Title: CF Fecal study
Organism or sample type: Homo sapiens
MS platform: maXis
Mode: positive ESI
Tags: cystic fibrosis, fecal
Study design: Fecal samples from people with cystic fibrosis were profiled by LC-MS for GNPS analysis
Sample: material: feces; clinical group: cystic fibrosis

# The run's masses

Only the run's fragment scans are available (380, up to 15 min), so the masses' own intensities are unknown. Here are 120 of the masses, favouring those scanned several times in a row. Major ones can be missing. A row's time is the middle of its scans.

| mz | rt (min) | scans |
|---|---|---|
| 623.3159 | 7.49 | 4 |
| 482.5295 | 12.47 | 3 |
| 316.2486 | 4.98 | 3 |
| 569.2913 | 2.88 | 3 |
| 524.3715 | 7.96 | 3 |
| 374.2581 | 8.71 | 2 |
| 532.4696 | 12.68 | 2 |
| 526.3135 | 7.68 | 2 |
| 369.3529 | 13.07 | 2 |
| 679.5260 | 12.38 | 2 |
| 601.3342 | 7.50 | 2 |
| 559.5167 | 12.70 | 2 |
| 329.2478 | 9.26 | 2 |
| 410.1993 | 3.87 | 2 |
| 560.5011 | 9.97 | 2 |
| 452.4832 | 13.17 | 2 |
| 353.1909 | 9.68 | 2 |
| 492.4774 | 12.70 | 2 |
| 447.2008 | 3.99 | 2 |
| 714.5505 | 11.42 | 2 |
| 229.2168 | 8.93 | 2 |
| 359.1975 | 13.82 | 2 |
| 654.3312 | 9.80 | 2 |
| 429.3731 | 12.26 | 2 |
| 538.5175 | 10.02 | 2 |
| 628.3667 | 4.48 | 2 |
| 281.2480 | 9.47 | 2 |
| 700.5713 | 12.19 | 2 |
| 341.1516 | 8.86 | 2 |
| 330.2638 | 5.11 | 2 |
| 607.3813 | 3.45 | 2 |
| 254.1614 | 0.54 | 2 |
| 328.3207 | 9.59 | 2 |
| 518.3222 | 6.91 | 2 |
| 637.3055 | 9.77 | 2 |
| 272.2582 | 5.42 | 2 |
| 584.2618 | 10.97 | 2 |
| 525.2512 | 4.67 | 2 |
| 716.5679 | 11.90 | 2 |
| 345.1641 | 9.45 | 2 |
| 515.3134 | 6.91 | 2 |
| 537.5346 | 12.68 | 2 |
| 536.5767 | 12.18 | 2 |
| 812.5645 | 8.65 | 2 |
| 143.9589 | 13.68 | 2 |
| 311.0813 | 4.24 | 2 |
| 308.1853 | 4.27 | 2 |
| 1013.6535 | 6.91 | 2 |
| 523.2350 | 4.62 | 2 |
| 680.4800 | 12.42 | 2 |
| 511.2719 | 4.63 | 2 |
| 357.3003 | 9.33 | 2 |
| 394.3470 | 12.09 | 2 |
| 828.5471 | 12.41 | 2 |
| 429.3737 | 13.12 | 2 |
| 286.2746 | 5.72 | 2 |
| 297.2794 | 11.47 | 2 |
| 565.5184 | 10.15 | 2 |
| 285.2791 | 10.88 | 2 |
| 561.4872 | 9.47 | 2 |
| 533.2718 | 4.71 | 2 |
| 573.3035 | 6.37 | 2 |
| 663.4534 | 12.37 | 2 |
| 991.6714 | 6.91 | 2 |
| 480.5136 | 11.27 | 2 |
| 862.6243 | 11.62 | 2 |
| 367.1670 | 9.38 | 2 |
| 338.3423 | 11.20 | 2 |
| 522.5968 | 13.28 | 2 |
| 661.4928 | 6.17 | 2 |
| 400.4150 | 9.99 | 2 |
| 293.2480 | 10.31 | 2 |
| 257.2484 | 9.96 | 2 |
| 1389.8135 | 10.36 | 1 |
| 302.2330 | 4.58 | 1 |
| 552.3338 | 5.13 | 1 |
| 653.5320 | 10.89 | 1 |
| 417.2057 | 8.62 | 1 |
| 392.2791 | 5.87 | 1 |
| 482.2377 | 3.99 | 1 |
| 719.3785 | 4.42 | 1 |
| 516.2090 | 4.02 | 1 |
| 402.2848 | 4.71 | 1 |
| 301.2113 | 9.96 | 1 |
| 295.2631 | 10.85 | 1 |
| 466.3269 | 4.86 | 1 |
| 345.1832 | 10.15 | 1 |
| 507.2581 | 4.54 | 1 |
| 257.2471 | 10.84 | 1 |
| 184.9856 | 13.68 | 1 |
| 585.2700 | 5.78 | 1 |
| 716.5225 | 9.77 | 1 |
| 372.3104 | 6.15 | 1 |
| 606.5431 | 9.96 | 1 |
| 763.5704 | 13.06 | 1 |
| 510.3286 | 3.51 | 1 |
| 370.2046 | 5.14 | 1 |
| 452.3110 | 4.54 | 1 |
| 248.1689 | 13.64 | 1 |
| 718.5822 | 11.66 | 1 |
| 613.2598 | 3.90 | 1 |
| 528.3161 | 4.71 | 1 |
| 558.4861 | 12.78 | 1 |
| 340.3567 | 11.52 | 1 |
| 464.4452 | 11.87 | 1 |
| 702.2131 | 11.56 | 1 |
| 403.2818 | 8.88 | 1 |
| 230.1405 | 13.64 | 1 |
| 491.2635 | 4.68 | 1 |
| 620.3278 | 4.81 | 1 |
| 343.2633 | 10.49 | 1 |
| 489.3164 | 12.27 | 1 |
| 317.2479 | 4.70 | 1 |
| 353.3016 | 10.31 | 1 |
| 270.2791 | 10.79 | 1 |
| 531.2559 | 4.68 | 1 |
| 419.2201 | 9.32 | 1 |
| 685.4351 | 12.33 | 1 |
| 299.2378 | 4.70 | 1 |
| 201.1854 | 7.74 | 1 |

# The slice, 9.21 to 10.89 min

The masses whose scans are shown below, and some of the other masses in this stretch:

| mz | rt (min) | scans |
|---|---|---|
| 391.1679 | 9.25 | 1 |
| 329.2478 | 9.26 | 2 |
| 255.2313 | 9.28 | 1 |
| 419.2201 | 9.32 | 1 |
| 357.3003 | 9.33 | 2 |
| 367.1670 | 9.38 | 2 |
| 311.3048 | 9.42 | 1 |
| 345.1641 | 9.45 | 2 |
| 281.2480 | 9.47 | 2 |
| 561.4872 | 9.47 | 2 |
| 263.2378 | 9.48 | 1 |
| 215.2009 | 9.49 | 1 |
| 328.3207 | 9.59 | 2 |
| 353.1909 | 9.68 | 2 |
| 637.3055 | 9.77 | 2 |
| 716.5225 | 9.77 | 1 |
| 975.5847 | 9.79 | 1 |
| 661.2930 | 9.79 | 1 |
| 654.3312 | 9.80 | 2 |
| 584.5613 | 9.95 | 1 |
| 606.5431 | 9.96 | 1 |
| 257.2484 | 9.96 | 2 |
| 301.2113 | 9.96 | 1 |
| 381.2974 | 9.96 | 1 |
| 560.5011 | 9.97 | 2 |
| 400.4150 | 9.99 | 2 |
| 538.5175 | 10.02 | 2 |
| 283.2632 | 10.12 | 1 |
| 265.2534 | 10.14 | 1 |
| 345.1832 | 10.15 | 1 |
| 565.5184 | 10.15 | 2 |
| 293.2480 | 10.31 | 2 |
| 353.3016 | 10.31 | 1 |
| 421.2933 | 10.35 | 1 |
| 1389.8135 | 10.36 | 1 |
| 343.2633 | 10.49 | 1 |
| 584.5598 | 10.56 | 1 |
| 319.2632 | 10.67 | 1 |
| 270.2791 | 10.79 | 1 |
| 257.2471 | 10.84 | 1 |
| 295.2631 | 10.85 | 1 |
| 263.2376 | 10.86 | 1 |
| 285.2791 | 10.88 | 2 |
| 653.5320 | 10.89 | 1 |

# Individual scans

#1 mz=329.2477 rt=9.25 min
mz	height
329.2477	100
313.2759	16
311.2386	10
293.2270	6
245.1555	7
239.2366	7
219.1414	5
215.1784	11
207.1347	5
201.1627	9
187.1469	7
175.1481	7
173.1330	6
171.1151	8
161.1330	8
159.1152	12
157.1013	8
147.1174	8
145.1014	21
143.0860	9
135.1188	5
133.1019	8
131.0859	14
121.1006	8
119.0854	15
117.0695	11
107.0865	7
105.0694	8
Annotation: The ion is C22H33O2+.
Peaks: 105.0694 = C8H9+ | 107.0865 = C8H11+ | 117.0695 = C9H9+ | 119.0854 = C9H11+ | 121.1006 = C9H13+ | 131.0859 = C10H11+ | 133.1019 = C10H13+ | 143.0860 = C11H11+ | 145.1014 = C11H13+ | 147.1174 = C11H15+ | 157.1013 = C12H13+ | 161.1330 = C12H17+ | 173.1330 = C13H17+ | 175.1481 = C13H19+ | 187.1469 = C14H19+ | 201.1627 = C15H21+ | 215.1784 = C16H23+ | 245.1555 = C16H21O2+ (loss of C6H12) | 293.2270 = C22H29+ (loss of 2 H2O) | 311.2386 = C22H31O+ (loss of H2O) | 329.2477 = C22H33O2+ (precursor)

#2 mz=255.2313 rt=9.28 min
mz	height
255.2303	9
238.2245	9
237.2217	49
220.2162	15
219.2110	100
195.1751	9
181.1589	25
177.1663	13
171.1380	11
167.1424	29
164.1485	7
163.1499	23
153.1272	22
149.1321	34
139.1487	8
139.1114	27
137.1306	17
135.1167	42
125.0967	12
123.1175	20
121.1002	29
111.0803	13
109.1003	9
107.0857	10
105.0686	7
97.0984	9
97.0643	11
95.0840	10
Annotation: The ion is C16H31O2+.
Peaks: 97.0643 = C6H9O+ | 107.0857 = C8H11+ | 109.1003 = C8H13+ | 111.0803 = C7H11O+ | 121.1002 = C9H13+ | 123.1175 = C9H15+ | 125.0967 = C8H13O+ | 135.1167 = C10H15+ | 139.1114 = C9H15O+ | 139.1487 = C10H19+ | 153.1272 = C10H17O+ | 167.1424 = C11H19O+ (loss of C5H12O) | 171.1380 = C10H19O2+ (loss of C6H12) | 181.1589 = C12H21O+ (loss of C4H10O) | 195.1751 = C13H23O+ (loss of C3H8O) | 219.2110 = C16H27+ (loss of 2 H2O) | 237.2217 = C16H29O+ (loss of H2O) | 255.2303 = C16H31O2+ (precursor)

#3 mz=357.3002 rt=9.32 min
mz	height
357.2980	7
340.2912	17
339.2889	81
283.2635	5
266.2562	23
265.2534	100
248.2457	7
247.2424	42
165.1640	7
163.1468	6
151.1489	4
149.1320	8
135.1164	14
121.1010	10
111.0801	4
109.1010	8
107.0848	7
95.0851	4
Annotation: Level 3: C21H40O4 | [M+H]+ | MG 18:1 or isomer.
Peaks: 95.0851 = C7H11+ | 107.0848 = C8H11+ | 109.1010 = C8H13+ | 111.0801 = C7H11O+ | 121.1010 = C9H13+ | 135.1164 = C10H15+ | 149.1320 = C11H17+ | 151.1489 = C11H19+ | 165.1640 = C12H21+ | 247.2424 = C18H31+ | 265.2534 = C18H33O+ (loss of C3H8O3) | 283.2635 = C18H35O2+ (loss of C3H6O2) | 339.2889 = C21H39O3+ (loss of H2O) | 357.2980 = C21H41O4+ (precursor)

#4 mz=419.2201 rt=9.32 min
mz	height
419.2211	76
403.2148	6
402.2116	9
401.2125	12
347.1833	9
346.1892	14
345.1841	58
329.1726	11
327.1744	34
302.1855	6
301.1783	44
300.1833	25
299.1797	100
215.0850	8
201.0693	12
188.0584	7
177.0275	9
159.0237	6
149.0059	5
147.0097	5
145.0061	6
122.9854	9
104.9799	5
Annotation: Candidate ion formulas, none certain: C19H35N2O6S+ 0.27.

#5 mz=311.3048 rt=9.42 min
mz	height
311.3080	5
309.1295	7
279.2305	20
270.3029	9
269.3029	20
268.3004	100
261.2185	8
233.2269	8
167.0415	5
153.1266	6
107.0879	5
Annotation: Neutral losses: HNCO to 268.3004. Candidate ion formulas, none certain: C19H39N2O+ 0.31.

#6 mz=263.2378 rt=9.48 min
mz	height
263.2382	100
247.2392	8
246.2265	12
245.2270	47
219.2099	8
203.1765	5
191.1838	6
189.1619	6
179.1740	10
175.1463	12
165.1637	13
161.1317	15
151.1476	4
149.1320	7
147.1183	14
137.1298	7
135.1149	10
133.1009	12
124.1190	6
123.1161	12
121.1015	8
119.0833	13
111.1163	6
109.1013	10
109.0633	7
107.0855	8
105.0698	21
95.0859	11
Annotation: The ion is C18H31O+. Class: Fatty Acyls.
Peaks: 95.0859 = C7H11+ | 105.0698 = C8H9+ | 107.0855 = C8H11+ | 109.1013 = C8H13+ | 111.1163 = C8H15+ | 121.1015 = C9H13+ | 123.1161 = C9H15+ | 133.1009 = C10H13+ | 149.1320 = C11H17+ | 151.1476 = C11H19+ | 161.1317 = C12H17+ | 165.1637 = C12H21+ (loss of C6H10O) | 219.2099 = C16H27+ (loss of C2H4O) | 245.2270 = C18H29+ (loss of H2O) | 263.2382 = C18H31O+ (precursor)

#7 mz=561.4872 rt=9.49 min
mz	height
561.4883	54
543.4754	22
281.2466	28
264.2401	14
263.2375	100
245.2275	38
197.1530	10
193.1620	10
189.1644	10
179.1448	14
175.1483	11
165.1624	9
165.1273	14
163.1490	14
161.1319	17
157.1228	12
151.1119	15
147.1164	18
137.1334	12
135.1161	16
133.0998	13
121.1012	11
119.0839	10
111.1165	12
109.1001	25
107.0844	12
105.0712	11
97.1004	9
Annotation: The ion is C36H65O4+.
Peaks: 97.1004 = C7H13+ | 105.0712 = C8H9+ | 109.1001 = C8H13+ | 111.1165 = C8H15+ | 121.1012 = C9H13+ | 135.1161 = C10H15+ | 137.1334 = C10H17+ | 147.1164 = C11H15+ | 151.1119 = C10H15O+ | 157.1228 = C9H17O2+ | 161.1319 = C12H17+ | 163.1490 = C12H19+ | 165.1273 = C11H17O+ | 175.1483 = C13H19+ | 189.1644 = C14H21+ | 197.1530 = C12H21O2+ | 245.2275 = C18H29+ | 263.2375 = C18H31O+ | 281.2466 = C18H33O2+ | 543.4754 = C36H63O3+ (loss of H2O) | 561.4883 = C36H65O4+ (precursor)

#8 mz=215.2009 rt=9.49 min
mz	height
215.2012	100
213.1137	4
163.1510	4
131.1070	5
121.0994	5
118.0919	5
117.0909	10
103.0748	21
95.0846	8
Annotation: Tentatively Methyl laurate, CCCCCCCCCCCC(=O)OC or a related isomer (C13H26O2, [M+H]+).
Peaks: 95.0846 = C7H11+ | 103.0748 = C5H11O2+ | 117.0909 = C6H13O2+ (loss of C7H14) | 131.1070 = C7H15O2+ (loss of C6H12) | 215.2012 = C13H27O2+ (precursor)

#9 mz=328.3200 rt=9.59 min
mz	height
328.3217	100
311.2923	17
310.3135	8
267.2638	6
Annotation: The ion is C20H42NO2+. This scan alone may not settle the call.

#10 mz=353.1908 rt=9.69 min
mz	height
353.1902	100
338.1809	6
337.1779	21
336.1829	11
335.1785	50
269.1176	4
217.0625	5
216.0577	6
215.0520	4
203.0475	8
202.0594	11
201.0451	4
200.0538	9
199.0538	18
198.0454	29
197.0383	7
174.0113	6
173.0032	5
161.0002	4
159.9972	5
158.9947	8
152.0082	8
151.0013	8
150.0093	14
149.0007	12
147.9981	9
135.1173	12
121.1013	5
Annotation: Neutral losses: H2O to 335.1785. Fragments with one fitting formula: 135.1173 C10H15+, 121.1013 C9H13+.

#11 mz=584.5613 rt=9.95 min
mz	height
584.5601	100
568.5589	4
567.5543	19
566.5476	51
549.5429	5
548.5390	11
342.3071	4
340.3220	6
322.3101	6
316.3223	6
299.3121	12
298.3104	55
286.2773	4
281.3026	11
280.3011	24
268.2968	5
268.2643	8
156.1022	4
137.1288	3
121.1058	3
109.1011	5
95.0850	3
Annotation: C36H74NO4+; most likely C36H73NO4 as [M+H]+. No structure assigned.
Peaks: 95.0850 = C7H11+ | 109.1011 = C8H13+ | 156.1022 = C8H14NO2+ | 268.2643 = C17H34NO+ | 280.3011 = C19H38N+ | 298.3104 = C19H40NO+ | 316.3223 = C19H42NO2+ | 340.3220 = C21H42NO2+ | 548.5390 = C36H70NO2+ (loss of 2 H2O) | 566.5476 = C36H72NO3+ (loss of H2O) | 584.5601 = C36H74NO4+ (precursor)

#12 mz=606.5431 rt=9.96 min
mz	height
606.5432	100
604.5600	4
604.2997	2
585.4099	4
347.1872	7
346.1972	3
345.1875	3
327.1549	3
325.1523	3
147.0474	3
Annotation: Comes out with scan 11, and the two masses fit one molecule, C36H73NO4, as [M+H]+ there and [M+Na]+ here. The ion is then C36H73NNaO4+.

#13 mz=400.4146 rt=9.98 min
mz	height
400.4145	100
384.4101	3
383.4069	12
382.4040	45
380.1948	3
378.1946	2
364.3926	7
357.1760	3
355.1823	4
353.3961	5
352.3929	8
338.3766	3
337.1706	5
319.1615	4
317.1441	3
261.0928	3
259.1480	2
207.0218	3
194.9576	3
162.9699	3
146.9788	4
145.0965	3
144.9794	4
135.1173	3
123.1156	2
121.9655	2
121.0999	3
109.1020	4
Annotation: Tentative composition C25H54NO2+.
Peaks: 109.1020 = C8H13+ | 135.1173 = C10H15+ | 338.3766 = C23H48N+ (loss of C2H6O2) | 352.3929 = C24H50N+ (loss of CH4O2) | 364.3926 = C25H50N+ (loss of 2 H2O) | 382.4040 = C25H52NO+ (loss of H2O) | 400.4145 = C25H54NO2+ (precursor)

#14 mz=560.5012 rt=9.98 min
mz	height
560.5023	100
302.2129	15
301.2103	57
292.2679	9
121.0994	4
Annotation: The ion is C34H67NNaO3+. This ion alone may not settle the call.

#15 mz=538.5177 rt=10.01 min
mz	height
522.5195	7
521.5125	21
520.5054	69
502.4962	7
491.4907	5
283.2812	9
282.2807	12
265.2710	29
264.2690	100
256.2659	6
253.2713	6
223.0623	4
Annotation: Fragments are those of a ceramide. Mass fits Cer 18:1;O2/16:0, C34H67NO3, as [M+H]+. Double-bond positions are not determined.
Peaks: 264.2690 = C18H34N+ | 282.2807 = C18H36NO+ | 502.4962 = C34H64NO+ (loss of 2 H2O) | 520.5054 = C34H66NO2+ (loss of H2O)

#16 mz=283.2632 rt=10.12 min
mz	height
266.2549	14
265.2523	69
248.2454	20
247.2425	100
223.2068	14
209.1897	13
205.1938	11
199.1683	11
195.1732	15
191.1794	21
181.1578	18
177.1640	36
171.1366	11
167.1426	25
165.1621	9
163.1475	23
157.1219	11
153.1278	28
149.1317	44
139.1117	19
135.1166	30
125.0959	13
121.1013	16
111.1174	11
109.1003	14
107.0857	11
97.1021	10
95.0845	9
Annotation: The ion is C18H35O2+.
Peaks: 95.0845 = C7H11+ | 97.1021 = C7H13+ | 107.0857 = C8H11+ | 109.1003 = C8H13+ | 111.1174 = C8H15+ | 121.1013 = C9H13+ | 125.0959 = C8H13O+ | 135.1166 = C10H15+ | 139.1117 = C9H15O+ | 149.1317 = C11H17+ | 153.1278 = C10H17O+ | 157.1219 = C9H17O2+ | 167.1426 = C11H19O+ | 181.1578 = C12H21O+ | 195.1732 = C13H23O+ (loss of C5H12O) | 199.1683 = C12H23O2+ (loss of C6H12) | 205.1938 = C15H25+ | 209.1897 = C14H25O+ (loss of C4H10O) | 223.2068 = C15H27O+ (loss of C3H8O) | 247.2425 = C18H31+ (loss of 2 H2O) | 265.2523 = C18H33O+ (loss of H2O)

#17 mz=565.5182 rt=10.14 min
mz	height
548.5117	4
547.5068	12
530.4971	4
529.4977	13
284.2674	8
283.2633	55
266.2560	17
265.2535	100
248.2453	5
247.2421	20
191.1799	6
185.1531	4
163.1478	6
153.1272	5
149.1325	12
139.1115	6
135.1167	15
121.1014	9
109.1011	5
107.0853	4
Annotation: The ion is C36H69O4+.
Peaks: 107.0853 = C8H11+ | 109.1011 = C8H13+ | 121.1014 = C9H13+ | 135.1167 = C10H15+ | 139.1115 = C9H15O+ | 149.1325 = C11H17+ | 153.1272 = C10H17O+ | 163.1478 = C12H19+ | 185.1531 = C11H21O2+ | 191.1799 = C14H23+ | 247.2421 = C18H31+ | 265.2535 = C18H33O+ | 283.2633 = C18H35O2+ | 529.4977 = C36H65O2+ (loss of 2 H2O) | 547.5068 = C36H67O3+ (loss of H2O)

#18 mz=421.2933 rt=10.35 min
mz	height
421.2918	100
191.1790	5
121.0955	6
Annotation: The ion is C23H42NaO5+. This ion alone may not settle the call.

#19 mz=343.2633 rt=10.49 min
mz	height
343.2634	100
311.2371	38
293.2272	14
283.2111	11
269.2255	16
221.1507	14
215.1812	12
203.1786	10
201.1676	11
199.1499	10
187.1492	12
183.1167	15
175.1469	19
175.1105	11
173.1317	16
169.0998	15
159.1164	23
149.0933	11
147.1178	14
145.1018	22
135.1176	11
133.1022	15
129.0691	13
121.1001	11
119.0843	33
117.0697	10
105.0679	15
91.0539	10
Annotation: The ion is C23H35O2+.
Peaks: 91.0539 = C7H7+ | 117.0697 = C9H9+ | 121.1001 = C9H13+ | 129.0691 = C10H9+ | 133.1022 = C10H13+ | 135.1176 = C10H15+ | 145.1018 = C11H13+ | 147.1178 = C11H15+ | 159.1164 = C12H15+ | 173.1317 = C13H17+ | 183.1167 = C14H15+ | 187.1492 = C14H19+ | 203.1786 = C15H23+ | 215.1812 = C16H23+ | 269.2255 = C20H29+ (loss of C3H6O2) | 293.2272 = C22H29+ | 311.2371 = C22H31O+ (loss of CH4O) | 343.2634 = C23H35O2+ (precursor)

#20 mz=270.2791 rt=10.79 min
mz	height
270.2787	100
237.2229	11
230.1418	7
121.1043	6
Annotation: Tentative composition C17H36NO+.

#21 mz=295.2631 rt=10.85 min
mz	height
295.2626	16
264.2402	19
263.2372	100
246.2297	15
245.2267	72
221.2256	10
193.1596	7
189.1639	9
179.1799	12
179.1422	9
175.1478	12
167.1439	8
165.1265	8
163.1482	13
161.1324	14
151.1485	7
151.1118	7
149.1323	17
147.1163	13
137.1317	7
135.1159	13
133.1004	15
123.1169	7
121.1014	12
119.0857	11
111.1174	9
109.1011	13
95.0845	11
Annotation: C19H35O2+; most likely C19H34O2 as [M+H]+. No structure assigned.
Peaks: 95.0845 = C7H11+ | 109.1011 = C8H13+ | 111.1174 = C8H15+ | 119.0857 = C9H11+ | 121.1014 = C9H13+ | 123.1169 = C9H15+ | 133.1004 = C10H13+ | 135.1159 = C10H15+ | 137.1317 = C10H17+ | 147.1163 = C11H15+ | 149.1323 = C11H17+ | 151.1118 = C10H15O+ | 151.1485 = C11H19+ | 161.1324 = C12H17+ | 163.1482 = C12H19+ | 165.1265 = C11H17O+ | 167.1439 = C11H19O+ | 179.1422 = C12H19O+ | 179.1799 = C13H23+ | 193.1596 = C13H21O+ | 221.2256 = C16H29+ (loss of C3H6O2) | 245.2267 = C18H29+ | 263.2372 = C18H31O+ (loss of CH4O) | 295.2626 = C19H35O2+ (precursor)

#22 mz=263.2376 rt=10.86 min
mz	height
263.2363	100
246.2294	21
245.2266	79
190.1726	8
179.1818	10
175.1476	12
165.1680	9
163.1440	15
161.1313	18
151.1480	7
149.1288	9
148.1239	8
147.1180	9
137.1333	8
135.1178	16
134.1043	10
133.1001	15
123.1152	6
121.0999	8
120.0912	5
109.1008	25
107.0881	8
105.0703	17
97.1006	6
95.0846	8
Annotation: The ion is C18H31O+. Possibly formed in the source.
Peaks: 95.0846 = C7H11+ | 97.1006 = C7H13+ | 105.0703 = C8H9+ | 109.1008 = C8H13+ | 133.1001 = C10H13+ | 135.1178 = C10H15+ | 137.1333 = C10H17+ | 147.1180 = C11H15+ | 151.1480 = C11H19+ | 175.1476 = C13H19+ (loss of C5H12O) | 245.2266 = C18H29+ (loss of H2O) | 263.2363 = C18H31O+ (precursor)

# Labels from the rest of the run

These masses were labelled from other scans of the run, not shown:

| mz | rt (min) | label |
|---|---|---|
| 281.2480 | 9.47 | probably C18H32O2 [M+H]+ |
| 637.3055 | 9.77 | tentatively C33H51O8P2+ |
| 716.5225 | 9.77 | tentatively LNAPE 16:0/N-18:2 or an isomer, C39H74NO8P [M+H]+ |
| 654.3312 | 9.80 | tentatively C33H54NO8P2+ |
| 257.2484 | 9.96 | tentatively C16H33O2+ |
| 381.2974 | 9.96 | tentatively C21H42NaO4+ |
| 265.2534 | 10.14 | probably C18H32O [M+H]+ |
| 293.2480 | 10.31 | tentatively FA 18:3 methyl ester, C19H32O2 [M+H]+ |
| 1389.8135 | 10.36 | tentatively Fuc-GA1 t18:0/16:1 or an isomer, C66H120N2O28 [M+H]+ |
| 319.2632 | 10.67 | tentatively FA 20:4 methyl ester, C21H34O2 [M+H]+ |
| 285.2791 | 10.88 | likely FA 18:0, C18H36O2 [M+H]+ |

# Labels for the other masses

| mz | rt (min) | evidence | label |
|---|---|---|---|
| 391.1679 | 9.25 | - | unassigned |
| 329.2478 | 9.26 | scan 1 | C22H33O2+ |
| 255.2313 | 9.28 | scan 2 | C16H31O2+ |
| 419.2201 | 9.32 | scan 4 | unassigned |
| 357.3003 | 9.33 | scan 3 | tentatively MG 18:1 or an isomer, C21H40O4 [M+H]+ |
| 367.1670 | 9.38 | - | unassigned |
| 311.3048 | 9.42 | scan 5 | unassigned |
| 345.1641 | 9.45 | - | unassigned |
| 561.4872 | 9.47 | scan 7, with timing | probably [2M+H]+ of the molecule that gives 281.2480 (C18H32O2) |
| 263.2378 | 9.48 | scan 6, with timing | probably [M+H-H2O]+ of the molecule that gives 281.2480 (C18H32O2) |
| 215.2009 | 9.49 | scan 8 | tentatively Methyl laurate or an isomer, C13H26O2 [M+H]+ |
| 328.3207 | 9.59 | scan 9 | probably C20H42NO2+ |
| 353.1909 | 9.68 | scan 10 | unassigned |
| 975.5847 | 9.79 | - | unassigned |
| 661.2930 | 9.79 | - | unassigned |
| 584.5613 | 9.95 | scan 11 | probably C36H73NO4 [M+H]+ |
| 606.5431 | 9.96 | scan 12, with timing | probably [M+Na]+ of the molecule that gives 584.5613 (C36H73NO4) |
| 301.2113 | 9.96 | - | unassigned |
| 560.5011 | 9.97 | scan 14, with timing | probably [M+Na]+ of the molecule that gives 538.5175 (Cer 18:1;O2/16:0) |
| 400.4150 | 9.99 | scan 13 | tentatively C25H54NO2+ |
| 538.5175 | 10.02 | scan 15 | Cer 18:1;O2/16:0, C34H67NO3 [M+H]+ |
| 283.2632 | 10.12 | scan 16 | C18H35O2+ |
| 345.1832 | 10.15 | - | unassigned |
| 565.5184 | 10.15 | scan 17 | C36H69O4+ |
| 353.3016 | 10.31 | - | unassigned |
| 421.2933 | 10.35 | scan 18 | probably C23H42NaO5+ |
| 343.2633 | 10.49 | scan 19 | C23H35O2+ |
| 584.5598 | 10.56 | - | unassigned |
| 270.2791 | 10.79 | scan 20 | tentatively C17H36NO+ |
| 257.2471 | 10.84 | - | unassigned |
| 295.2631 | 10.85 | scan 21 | probably C19H34O2 [M+H]+ |
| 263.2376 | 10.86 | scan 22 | C18H31O+ |
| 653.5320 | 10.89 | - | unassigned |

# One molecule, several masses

- At 9.47 min, 3 masses probably come from one molecule, C18H32O2: 281.2480 [M+H]+, 263.2378 [M+H-H2O]+ and 561.4872 [2M+H]+.
- At 9.95 min, 2 masses probably come from one molecule, C36H73NO4: 584.5613 [M+H]+ and 606.5431 [M+Na]+.
- At 10.02 min, 2 masses probably come from one molecule, Cer 18:1;O2/16:0 (C34H67NO3): 538.5175 [M+H]+ and 560.5011 [M+Na]+.